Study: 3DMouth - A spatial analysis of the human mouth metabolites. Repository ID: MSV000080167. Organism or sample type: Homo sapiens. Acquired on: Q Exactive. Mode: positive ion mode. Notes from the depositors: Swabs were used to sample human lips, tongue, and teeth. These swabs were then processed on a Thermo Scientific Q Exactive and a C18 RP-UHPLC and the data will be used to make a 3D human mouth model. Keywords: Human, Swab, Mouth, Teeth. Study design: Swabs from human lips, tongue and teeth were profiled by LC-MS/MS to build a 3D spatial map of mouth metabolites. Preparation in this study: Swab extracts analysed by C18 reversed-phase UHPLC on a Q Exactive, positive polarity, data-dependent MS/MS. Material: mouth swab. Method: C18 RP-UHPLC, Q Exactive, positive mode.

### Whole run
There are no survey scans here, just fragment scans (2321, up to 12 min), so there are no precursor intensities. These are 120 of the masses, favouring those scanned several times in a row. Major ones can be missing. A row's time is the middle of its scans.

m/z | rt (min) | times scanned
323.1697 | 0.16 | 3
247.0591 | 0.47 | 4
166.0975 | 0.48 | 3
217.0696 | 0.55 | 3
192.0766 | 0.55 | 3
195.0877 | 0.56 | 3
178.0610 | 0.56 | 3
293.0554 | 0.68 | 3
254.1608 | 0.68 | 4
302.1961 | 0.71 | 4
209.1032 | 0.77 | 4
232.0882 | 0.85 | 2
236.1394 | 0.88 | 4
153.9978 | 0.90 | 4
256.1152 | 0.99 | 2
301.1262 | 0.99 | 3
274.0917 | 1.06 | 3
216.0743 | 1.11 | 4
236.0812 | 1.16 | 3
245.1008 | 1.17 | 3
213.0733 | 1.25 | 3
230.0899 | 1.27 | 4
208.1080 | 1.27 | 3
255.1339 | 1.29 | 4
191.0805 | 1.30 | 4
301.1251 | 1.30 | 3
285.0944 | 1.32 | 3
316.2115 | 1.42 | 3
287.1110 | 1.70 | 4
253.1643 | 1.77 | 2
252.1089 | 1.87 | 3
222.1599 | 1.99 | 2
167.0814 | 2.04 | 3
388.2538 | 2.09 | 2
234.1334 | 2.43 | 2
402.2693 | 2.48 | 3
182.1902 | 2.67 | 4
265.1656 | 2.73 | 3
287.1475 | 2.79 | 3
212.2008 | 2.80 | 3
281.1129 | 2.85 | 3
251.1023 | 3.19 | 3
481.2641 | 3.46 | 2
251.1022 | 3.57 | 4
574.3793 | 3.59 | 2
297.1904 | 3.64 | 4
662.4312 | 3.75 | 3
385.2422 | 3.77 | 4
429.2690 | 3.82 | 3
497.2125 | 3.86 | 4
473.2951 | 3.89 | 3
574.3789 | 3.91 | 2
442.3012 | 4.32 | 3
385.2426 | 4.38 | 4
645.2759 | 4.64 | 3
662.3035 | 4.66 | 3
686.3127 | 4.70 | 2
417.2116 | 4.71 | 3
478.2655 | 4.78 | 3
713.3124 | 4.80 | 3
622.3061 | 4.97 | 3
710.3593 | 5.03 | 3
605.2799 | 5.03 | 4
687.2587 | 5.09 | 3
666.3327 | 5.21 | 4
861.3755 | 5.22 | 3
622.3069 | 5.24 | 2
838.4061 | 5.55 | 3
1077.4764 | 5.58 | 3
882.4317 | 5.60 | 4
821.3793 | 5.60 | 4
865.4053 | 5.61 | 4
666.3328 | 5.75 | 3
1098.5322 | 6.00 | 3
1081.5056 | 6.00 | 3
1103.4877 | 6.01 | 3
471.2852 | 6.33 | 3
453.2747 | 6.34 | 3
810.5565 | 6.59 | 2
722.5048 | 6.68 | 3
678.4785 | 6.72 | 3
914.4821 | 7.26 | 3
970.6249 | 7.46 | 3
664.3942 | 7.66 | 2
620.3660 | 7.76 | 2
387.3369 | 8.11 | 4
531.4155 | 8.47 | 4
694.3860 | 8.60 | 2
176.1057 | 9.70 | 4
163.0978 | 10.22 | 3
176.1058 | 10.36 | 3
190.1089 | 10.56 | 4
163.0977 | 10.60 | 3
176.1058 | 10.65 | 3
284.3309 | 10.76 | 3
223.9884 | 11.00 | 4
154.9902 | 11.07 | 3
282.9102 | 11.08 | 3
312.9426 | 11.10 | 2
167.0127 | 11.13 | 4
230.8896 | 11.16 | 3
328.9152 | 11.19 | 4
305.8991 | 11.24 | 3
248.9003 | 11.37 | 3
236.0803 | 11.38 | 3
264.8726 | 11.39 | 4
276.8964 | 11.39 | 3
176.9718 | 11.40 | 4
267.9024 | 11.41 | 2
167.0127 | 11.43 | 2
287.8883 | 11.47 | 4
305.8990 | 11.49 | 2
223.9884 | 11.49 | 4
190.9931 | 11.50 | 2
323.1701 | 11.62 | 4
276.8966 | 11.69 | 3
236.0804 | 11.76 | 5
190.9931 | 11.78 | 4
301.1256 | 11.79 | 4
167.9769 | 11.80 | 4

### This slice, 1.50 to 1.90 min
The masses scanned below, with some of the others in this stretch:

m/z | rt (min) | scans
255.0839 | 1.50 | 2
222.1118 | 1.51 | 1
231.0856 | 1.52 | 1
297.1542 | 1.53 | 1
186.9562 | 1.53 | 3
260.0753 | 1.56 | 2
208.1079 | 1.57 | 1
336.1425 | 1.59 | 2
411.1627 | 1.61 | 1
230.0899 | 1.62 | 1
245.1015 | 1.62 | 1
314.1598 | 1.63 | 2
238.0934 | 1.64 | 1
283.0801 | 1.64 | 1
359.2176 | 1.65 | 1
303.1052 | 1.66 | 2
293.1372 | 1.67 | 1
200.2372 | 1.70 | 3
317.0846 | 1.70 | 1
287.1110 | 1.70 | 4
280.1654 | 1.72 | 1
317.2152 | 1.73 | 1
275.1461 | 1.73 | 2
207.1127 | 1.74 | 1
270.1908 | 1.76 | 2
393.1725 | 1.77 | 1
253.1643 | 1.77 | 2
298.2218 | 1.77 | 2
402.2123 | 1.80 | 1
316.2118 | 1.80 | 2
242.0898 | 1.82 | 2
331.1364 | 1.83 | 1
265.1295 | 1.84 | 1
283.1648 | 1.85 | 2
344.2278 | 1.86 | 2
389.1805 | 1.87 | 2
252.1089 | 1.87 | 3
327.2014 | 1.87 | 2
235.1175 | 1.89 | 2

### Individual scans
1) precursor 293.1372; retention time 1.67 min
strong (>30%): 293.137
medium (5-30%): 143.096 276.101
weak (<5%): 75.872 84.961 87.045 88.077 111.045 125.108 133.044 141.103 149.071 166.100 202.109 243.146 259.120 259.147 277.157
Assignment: Small ions: 88.077 C4H10NO+, 87.045 C4H7O2+.

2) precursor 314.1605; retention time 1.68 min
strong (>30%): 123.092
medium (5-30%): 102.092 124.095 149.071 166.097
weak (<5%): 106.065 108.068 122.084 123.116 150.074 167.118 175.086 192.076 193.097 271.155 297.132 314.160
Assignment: No annotation.

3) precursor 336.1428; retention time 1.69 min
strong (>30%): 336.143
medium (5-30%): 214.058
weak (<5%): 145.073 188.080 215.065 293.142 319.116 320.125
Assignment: C16H19N5NaO2+; most likely C16H19N5O2 as [M+Na]+. No structure assigned. Estimated probability 0.82.
Peaks:
336.143 precursor
319.116 C16H16N4NaO2+ (NH3 lost)
214.058 C9H9N3NaO2+
188.080 C8H11N3NaO+

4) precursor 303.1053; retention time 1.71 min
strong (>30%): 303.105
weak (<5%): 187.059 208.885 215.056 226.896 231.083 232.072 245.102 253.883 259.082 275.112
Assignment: Tentative composition C11H20NaO8+. Estimated probability 0.55.
Peaks:
303.105 precursor
275.112 C10H20NaO7+ (CO lost)
231.083 C8H16NaO6+ (C3H4O2 lost)
215.056 C9H11O6+

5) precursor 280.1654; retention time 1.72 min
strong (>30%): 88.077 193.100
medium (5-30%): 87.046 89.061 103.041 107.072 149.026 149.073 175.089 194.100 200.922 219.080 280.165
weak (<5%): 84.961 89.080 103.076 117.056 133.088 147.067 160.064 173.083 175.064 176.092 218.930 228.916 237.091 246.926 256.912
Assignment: Tentative composition C14H22N3O3+. Much of the strong signal is not assigned to this ion.

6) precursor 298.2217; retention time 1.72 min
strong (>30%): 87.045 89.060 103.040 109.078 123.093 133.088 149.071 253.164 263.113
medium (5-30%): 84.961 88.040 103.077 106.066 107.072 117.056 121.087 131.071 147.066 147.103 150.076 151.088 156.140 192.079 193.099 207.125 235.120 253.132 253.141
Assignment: Tentative composition C13H32NO6+. A better scan would help confirm this. Estimated probability 0.73.
Peaks:
253.164 C11H25O6+ (C2H7N lost)
156.140 C9H18NO+
147.103 C7H15O3+
147.066 C6H11O4+
131.071 C6H11O3+
121.087 C5H13O3+
117.056 C5H9O3+
107.072 C4H11O3+
103.077 C5H11O2+
103.040 C4H7O3+
89.060 C4H9O2+
87.045 C4H7O2+

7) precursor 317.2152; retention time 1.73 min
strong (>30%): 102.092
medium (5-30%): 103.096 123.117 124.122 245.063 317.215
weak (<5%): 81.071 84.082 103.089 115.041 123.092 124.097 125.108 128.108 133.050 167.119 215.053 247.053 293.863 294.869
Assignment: C16H30NO5+; most likely C16H29NO5 as [M+H]+. No structure assigned. What was isolated is the M+1 isotope of that ion. Estimated probability 0.82.

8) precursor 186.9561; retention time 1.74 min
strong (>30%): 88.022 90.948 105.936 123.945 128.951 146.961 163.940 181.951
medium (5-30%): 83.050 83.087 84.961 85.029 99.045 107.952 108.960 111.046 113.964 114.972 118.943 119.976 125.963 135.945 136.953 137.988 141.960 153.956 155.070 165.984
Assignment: Likely inorganic or metal-containing ion. Estimated probability 0.80.

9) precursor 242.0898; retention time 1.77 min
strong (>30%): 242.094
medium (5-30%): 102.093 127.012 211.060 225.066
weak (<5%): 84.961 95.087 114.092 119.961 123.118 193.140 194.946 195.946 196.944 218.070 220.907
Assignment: Ion formula C11H13N3NaO2+; adduct and structure open. Another ion of the same compound would help confirm this.

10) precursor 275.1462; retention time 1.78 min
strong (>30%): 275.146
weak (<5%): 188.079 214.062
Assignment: Ion formula C11H24NaO6+; adduct and structure open. Another ion of the same compound would help confirm this.

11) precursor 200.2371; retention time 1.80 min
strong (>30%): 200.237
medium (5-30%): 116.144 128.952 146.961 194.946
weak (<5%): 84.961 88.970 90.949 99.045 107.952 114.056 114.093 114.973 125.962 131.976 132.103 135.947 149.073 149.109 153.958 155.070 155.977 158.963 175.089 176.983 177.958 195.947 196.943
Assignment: Ion formula C13H30N+; adduct and structure open. A better scan would help confirm this.

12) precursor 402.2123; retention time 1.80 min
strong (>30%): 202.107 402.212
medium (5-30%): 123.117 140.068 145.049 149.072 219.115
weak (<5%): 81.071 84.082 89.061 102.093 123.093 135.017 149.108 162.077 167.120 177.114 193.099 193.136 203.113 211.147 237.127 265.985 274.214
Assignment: C19H32NO8+; most likely C19H31NO8 as [M+H]+. No structure assigned. A better scan would help confirm this. Estimated probability 0.92.
Peaks:
402.212 precursor
219.115 C17H15+
202.107 C9H16NO4+
145.049 C6H9O4+
123.117 C9H15+
81.071 C6H9+
Structure candidates for C19H31NO8 [M+H]+, most likely first:
CC1(C)CC(OC(=O)CCC(=O)O)CC(C)(C)N1CCOC(=O)CCC(=O)O (in silico) (0.20)
not listed (0.80)

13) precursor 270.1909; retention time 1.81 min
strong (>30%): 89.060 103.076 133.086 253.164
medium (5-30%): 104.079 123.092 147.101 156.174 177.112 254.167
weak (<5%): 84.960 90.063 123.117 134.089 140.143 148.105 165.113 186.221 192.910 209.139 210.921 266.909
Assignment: C11H24O6, seen as [M+NH4]+; assigned to 2,5,8,11,14-Pentaoxahexadecan-16-ol, COCCOCCOCCOCCOCCO. Estimated probability 0.94. Class: Organooxygen compounds.
Peaks:
253.164 C11H25O6+ (NH3 lost)
177.112 C8H17O4+
156.174 C10H22N+
147.101 C7H15O3+
123.117 C9H15+
103.076 C5H11O2+
89.060 C4H9O2+
Structure candidates for C11H24O6 [M+NH4]+, most likely first:
2,5,8,11,14-Pentaoxahexadecan-16-ol, COCCOCCOCCOCCOCCO (0.94)
not listed (0.06)

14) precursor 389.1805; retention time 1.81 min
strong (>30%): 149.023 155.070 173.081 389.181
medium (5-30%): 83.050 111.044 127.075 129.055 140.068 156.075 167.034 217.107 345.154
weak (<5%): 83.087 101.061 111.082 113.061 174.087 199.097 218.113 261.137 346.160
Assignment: Tentatively 1,4,7,14,17-pentaoxacyclotricosane-8,13,18,23-tetrone, O=C1CCCCC(=O)OCCOC(=O)CCCCC(=O)OCCOCCO1 (C18H28O9, [M+H]+). Estimated probability 0.65.
Peaks:
389.181 precursor
345.154 C16H25O8+ (C2H4O lost)
217.107 C10H17O5+
173.081 C8H13O4+
167.034 C8H7O4+
149.023 C8H5O3+
129.055 C6H9O3+
127.075 C7H11O2+
111.044 C6H7O2+
83.050 C5H7O+
Structure candidates for C18H28O9 [M+H]+, most likely first:
1,4,7,14,17-pentaoxacyclotricosane-8,13,18,23-tetrone, O=C1CCCCC(=O)OCCOC(=O)CCCCC(=O)OCCOCCO1 (0.65)
not listed (0.35)

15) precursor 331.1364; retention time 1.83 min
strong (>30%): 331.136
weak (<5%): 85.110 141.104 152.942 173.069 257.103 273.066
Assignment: Ion formula C13H24NaO8+; adduct and structure open. Another ion of the same compound would help confirm this.

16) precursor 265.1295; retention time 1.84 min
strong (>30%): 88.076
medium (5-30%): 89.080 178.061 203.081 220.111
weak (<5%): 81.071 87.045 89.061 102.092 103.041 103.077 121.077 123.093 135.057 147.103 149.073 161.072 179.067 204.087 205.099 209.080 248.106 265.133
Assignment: C12H17N4O3+; most likely C12H16N4O3 as [M+H]+. No structure assigned. Estimated probability 0.87.
Peaks:
265.133 precursor
203.081 C11H11N2O2+ (CH6N2O lost)
178.061 C8H8N3O2+ (C4H9NO lost)
149.073 C8H9N2O+
103.077 C5H11O2+
88.076 C4H10NO+
Structure candidates for C12H16N4O3 [M+H]+, most likely first:
NC(=O)Nc1cccc(NC(=O)N2CCOCC2)c1 (in silico) (0.10)
NC(=O)Nc1ccc(NC(=O)N2CCOCC2)cc1 (in silico) (0.03)
not listed (0.87)

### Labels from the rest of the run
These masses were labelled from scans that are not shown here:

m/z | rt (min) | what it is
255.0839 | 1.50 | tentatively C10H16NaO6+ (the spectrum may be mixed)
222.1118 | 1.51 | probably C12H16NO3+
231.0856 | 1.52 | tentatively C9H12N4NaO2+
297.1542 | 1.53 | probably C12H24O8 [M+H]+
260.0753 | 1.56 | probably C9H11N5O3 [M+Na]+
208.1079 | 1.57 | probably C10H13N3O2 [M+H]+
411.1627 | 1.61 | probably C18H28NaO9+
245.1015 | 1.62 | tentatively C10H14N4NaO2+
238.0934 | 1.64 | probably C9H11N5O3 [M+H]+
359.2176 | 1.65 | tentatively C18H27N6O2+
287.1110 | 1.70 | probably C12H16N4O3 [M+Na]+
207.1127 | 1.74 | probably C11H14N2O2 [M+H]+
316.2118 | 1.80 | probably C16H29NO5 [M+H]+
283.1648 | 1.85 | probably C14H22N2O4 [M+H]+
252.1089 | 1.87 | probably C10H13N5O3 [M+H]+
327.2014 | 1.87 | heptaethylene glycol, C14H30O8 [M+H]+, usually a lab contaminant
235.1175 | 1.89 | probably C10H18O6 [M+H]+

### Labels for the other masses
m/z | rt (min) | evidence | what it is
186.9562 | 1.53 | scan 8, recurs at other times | probably an inorganic or metal-containing ion (perhaps background, or a peak's tail)
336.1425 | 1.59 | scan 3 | probably C16H19N5O2 [M+Na]+
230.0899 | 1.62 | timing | probably [M+Na]+ of the molecule that gives 208.1079 (C10H13N3O2)
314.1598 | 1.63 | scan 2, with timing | probably [M+H]+ of the molecule that gives 336.1425 (C16H19N5O2)
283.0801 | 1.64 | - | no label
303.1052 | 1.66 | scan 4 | tentatively C11H20NaO8+
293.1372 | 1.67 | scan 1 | no label
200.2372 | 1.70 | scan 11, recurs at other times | probably C13H30N+ (perhaps background, or a peak's tail)
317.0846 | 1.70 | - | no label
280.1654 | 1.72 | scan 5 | tentatively C14H22N3O3+ (the spectrum may be mixed)
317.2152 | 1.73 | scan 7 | perhaps an isotope peak of C16H30NO5+
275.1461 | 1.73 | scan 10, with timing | probably [M+Na]+ of the molecule that gives 270.1908 (2,5,8,11,14-Pentaoxahexadecan-16-ol), usually a lab contaminant
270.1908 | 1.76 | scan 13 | 2,5,8,11,14-Pentaoxahexadecan-16-ol, C11H24O6 [M+NH4]+, usually a lab contaminant
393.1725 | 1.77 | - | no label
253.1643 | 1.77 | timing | probably [M+H]+ of the molecule that gives 270.1908 (2,5,8,11,14-Pentaoxahexadecan-16-ol), usually a lab contaminant
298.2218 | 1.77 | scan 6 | tentatively C13H32NO6+, in a PEG-type series, so probably a contaminant
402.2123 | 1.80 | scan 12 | probably C19H31NO8 [M+H]+
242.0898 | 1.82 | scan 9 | probably C11H13N3NaO2+
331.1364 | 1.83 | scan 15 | probably C13H24NaO8+
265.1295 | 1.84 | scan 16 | probably C12H16N4O3 [M+H]+
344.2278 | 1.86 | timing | probably [M+NH4]+ of the molecule that gives 327.2014 (heptaethylene glycol), usually a lab contaminant
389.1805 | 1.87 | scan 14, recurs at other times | tentatively 1,4,7,14,17-pentaoxacyclotricosane-8,13,18,23-tetrone, C18H28O9 [M+H]+, usually a lab contaminant (perhaps background, or a peak's tail)

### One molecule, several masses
- At 1.57 min, 2 masses probably come from one molecule, C10H13N3O2: 208.1079 [M+H]+ and 230.0899 [M+Na]+.
- At 1.59 min, 2 masses probably come from one molecule, C16H19N5O2: 336.1425 [M+Na]+ and 314.1598 [M+H]+.
- At 1.76 min, 3 masses probably come from one molecule, 2,5,8,11,14-Pentaoxahexadecan-16-ol (C11H24O6), usually a lab contaminant: 270.1908 [M+NH4]+, 253.1643 [M+H]+ and 275.1461 [M+Na]+.
- At 1.87 min, 2 masses probably come from one molecule, heptaethylene glycol (C14H30O8), usually a lab contaminant: 327.2014 [M+H]+ and 344.2278 [M+NH4]+.